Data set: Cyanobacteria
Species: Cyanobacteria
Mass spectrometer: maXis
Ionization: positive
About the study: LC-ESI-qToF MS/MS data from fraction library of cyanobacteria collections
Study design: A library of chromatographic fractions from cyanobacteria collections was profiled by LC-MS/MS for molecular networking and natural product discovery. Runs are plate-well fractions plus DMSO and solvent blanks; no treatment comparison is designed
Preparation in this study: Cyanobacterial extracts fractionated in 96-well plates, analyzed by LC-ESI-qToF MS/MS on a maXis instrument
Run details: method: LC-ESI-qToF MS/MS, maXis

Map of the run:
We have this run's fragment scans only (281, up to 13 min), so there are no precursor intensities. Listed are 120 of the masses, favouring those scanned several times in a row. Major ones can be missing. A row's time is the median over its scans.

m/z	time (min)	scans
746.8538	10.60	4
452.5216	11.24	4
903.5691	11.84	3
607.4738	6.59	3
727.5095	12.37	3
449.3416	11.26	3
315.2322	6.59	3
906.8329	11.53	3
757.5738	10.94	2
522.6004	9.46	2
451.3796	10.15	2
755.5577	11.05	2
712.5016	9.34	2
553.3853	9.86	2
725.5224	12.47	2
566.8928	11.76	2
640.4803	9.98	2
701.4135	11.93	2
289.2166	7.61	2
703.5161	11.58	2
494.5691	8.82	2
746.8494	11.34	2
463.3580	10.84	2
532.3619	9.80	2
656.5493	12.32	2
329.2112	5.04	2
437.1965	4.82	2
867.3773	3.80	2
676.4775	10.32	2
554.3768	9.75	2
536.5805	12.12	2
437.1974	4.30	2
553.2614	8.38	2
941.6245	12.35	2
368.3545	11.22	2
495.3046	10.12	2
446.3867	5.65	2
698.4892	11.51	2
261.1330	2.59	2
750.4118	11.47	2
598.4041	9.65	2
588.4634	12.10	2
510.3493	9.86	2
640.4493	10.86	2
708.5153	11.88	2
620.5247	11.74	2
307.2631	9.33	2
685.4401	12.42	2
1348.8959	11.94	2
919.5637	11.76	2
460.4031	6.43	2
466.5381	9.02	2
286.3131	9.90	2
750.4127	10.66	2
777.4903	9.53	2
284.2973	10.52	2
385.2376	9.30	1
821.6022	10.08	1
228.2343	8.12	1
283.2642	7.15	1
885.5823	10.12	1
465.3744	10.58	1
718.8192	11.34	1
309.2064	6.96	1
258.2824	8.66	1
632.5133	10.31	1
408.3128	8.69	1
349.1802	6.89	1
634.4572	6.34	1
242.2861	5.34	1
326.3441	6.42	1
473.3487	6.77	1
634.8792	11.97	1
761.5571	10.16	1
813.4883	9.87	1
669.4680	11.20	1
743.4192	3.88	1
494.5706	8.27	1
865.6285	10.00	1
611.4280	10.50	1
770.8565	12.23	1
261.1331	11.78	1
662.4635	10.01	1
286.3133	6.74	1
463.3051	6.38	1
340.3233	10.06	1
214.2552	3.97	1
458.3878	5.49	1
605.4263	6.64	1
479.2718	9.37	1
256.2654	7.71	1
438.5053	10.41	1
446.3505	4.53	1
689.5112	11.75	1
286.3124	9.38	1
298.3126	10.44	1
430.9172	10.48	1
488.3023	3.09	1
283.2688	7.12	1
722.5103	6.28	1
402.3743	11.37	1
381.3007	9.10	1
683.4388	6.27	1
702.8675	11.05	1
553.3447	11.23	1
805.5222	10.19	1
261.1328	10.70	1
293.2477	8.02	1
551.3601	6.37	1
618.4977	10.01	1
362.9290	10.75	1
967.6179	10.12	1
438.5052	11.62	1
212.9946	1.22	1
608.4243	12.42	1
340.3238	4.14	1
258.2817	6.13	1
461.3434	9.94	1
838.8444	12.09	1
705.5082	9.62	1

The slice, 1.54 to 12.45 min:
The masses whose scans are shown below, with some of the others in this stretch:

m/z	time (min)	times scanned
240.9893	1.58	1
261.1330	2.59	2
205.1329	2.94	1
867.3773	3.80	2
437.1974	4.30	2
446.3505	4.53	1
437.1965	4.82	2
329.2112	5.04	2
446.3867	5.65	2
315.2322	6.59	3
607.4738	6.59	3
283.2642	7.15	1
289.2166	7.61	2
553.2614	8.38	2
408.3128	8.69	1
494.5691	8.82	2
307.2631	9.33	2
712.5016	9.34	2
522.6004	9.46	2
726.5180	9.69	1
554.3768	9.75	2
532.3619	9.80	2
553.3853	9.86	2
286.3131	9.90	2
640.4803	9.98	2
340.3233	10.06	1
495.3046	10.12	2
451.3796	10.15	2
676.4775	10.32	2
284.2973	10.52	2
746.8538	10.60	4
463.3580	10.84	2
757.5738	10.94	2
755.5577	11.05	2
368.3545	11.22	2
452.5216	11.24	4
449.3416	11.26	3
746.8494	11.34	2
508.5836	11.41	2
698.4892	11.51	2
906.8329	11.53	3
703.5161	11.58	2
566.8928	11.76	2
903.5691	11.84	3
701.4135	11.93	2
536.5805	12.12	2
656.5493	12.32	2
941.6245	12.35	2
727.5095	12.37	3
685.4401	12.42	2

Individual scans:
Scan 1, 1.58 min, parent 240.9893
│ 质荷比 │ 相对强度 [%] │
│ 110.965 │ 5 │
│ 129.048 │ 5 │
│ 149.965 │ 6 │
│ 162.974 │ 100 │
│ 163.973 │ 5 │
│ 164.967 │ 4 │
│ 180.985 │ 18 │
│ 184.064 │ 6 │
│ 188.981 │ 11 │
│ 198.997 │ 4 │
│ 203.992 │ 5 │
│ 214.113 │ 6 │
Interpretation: Reads as inorganic or metal-containing ion. Estimated probability 0.80.

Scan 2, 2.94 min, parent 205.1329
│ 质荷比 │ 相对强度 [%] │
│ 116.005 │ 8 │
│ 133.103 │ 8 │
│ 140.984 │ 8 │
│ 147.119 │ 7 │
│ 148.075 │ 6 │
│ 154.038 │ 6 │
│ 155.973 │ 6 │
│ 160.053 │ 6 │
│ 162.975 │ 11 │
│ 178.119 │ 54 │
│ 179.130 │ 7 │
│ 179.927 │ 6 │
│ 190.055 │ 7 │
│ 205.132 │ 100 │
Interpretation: Tentative composition C10H18N2NaO+. This scan alone may not settle the call.

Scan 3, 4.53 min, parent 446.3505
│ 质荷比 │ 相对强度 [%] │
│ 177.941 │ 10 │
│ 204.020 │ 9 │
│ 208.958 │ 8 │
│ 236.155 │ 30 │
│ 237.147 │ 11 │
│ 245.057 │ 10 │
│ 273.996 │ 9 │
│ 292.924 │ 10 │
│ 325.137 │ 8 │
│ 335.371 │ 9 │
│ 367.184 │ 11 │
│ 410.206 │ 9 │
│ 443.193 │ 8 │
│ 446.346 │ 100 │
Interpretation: Tentative composition C24H48NO6+. This scan alone may not settle the call.

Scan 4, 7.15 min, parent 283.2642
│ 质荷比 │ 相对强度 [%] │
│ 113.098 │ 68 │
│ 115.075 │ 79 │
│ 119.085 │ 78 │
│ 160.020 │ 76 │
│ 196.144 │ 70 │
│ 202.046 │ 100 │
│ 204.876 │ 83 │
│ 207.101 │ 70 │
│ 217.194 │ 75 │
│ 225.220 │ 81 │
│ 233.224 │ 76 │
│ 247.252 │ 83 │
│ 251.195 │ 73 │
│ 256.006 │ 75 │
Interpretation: Tentative composition C18H35O2+. This scan alone may not settle the call. Some main peaks are unassigned, so the spectrum may be mixed.

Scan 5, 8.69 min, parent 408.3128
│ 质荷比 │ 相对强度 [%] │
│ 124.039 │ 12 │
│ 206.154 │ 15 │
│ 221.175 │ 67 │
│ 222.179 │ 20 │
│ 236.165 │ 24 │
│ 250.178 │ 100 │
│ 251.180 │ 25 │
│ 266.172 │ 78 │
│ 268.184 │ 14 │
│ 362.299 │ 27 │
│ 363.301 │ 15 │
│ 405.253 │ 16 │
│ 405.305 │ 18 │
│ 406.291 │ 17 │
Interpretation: Tentative composition C24H42NO4+. Estimated probability 0.69.
Peaks: 266.172: C15H24NO3+; 250.178: C15H24NO2+; 236.165: C14H22NO2+; 221.175: C11H25O4+; 206.154: C13H20NO+; 124.039: C6H6NO2+

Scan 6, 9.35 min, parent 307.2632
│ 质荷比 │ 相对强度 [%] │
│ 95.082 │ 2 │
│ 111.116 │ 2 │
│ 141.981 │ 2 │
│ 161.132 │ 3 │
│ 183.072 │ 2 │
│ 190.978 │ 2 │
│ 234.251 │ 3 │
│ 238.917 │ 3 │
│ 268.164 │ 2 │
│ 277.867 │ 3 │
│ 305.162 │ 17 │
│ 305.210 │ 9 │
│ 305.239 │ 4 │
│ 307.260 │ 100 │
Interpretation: Tentative composition C20H35O2+. This scan alone may not settle the call.

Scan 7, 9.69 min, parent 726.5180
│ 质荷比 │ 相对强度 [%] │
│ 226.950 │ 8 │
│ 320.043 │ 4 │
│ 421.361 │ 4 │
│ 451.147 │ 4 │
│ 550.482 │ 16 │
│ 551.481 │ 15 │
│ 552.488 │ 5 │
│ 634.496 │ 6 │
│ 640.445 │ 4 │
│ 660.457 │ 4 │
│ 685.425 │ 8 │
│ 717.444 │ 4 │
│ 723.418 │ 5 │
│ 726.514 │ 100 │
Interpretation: Tentative composition C38H73NNaO10+. Another ion of the same compound would help confirm this.

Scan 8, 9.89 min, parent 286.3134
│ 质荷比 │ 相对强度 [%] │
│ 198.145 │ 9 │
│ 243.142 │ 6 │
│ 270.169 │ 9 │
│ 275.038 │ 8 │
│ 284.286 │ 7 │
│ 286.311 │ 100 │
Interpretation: Tentative composition C18H40NO+. This scan alone may not settle the call.

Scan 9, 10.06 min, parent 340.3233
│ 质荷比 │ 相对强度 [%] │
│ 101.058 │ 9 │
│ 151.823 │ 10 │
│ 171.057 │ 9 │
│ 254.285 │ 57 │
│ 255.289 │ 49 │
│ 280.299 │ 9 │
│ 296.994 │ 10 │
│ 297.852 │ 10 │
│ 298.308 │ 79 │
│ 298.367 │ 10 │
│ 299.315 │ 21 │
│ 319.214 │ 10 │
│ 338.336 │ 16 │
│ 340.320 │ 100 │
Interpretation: Tentative composition C21H42NO2+. Estimated probability 0.62.
Peaks: 340.320: precursor; 298.308: C19H40NO+; 280.299: C19H38N+; 254.285: C17H36N+; 101.058: C5H9O2+

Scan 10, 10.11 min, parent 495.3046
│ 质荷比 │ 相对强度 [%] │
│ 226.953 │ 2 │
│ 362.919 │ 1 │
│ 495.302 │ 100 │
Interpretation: Ion formula C29H45NaO3P+; adduct and structure open. Another ion of the same compound would help confirm this.

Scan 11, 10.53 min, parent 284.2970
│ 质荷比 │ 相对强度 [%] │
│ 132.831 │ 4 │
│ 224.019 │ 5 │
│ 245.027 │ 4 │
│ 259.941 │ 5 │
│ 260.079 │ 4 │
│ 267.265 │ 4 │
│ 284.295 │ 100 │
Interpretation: Tentative composition C18H38NO+. This scan alone may not settle the call.

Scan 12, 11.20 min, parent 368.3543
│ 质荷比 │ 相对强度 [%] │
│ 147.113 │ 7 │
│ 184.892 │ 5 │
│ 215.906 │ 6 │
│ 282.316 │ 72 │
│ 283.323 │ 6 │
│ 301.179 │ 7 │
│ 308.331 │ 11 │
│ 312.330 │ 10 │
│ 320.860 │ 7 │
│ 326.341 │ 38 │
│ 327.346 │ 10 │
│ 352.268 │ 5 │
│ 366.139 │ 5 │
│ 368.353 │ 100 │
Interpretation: Tentative composition C23H46NO2+. Estimated probability 0.84.
Peaks: 368.353: precursor; 326.341: C21H44NO+; 312.330: C20H42NO+; 308.331: C21H42N+; 282.316: C19H40N+

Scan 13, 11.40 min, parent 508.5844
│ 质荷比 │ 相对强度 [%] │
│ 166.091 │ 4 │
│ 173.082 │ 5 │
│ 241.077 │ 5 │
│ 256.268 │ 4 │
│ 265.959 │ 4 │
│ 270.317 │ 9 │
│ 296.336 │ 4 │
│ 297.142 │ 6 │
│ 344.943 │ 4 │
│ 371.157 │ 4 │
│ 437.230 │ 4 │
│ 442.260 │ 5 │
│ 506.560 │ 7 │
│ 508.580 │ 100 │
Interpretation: Tentative composition C35H74N+. This scan alone may not settle the call.

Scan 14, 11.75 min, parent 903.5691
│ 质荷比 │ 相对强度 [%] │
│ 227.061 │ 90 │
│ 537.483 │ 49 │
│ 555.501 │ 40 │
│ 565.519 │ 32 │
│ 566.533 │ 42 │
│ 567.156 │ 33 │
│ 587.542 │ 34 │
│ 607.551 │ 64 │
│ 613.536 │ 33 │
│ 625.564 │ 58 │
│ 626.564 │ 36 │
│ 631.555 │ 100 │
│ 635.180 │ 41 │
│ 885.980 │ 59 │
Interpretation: Tentative composition C55H75N4O7+. This scan alone may not settle the call.

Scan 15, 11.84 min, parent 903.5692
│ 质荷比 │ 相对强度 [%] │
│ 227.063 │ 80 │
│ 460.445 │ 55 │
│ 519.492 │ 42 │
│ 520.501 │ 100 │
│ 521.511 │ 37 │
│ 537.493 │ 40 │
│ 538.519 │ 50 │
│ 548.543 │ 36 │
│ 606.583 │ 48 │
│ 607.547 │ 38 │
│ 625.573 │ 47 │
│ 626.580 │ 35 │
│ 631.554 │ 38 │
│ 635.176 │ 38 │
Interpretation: Tentative composition C55H75N4O7+. This scan alone may not settle the call.

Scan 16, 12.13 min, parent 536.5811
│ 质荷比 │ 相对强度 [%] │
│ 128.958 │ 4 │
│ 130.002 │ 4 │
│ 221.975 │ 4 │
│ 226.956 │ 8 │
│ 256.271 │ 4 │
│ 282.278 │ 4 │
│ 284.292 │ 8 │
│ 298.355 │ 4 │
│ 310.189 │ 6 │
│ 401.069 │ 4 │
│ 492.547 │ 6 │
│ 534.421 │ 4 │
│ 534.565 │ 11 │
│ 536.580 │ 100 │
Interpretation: Tentative composition C36H74NO+. This scan alone may not settle the call.

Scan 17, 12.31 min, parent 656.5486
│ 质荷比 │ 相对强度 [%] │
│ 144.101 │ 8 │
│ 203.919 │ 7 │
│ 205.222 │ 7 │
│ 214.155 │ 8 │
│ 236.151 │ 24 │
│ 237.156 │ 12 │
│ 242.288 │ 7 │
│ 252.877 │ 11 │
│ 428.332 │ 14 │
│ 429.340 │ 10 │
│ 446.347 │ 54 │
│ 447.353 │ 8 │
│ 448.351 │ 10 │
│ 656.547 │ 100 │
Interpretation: Tentative composition C38H74NO7+.
Peaks: 656.547: precursor; 446.347: C24H48NO6+; 236.151: C10H22NO5+; 144.101: C7H14NO2+

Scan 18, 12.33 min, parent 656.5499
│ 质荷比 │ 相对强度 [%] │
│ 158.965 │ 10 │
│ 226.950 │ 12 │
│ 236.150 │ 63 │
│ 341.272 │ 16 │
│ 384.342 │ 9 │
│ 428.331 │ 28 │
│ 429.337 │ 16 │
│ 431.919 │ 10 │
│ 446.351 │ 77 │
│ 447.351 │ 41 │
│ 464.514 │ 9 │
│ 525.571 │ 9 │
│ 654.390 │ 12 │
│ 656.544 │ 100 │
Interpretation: Tentative composition C38H74NO7+.
Peaks: 656.544: precursor; 464.514: C32H66N+; 446.351: C24H48NO6+; 236.150: C10H22NO5+

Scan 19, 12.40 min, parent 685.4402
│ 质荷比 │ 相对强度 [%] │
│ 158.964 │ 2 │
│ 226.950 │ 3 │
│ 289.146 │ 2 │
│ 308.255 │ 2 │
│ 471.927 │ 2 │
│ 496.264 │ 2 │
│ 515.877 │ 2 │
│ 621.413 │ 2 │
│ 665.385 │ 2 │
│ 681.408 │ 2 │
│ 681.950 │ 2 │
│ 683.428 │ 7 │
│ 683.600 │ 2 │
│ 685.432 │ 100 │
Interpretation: Ion formula C42H63NaO4P+; adduct and structure open. Another ion of the same compound would help confirm this.

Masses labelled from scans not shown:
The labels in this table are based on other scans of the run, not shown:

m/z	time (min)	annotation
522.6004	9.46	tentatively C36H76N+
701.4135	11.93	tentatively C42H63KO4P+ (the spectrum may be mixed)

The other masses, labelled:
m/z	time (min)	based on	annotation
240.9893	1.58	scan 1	probably an inorganic or metal-containing ion
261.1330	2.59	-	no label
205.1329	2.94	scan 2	tentatively C10H18N2NaO+
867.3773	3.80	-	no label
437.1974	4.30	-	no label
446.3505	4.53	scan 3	tentatively C24H48NO6+
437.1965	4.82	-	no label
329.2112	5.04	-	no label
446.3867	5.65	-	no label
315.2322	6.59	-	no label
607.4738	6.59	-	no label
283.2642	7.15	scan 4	tentatively C18H35O2+ (the spectrum may be mixed)
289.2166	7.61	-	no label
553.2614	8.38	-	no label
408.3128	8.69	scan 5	tentatively C24H42NO4+
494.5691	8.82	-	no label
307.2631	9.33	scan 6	tentatively C20H35O2+
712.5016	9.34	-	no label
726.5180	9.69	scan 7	tentatively C38H73NNaO10+
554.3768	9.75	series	likely an ethoxylated polymer, in a series 44.026 Da apart in neutral mass
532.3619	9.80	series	likely an ethoxylated polymer, in a series 44.026 Da apart in neutral mass
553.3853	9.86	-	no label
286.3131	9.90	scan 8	tentatively C18H40NO+
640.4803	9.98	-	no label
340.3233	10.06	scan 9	tentatively C21H42NO2+
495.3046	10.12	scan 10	probably C29H45NaO3P+
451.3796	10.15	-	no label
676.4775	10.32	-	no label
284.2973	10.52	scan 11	tentatively C18H38NO+
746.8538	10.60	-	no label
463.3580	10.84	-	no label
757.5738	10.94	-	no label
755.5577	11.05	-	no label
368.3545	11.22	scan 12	tentatively C23H46NO2+
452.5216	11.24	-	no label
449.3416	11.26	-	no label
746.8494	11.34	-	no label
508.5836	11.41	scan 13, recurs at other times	tentatively C35H74N+ (perhaps background, or a peak's tail)
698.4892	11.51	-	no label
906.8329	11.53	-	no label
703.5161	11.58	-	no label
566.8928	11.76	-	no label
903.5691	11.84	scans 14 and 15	tentatively C55H75N4O7+
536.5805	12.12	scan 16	tentatively C36H74NO+
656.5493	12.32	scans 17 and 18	tentatively C38H74NO7+
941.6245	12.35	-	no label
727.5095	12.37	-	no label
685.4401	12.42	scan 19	probably C42H63NaO4P+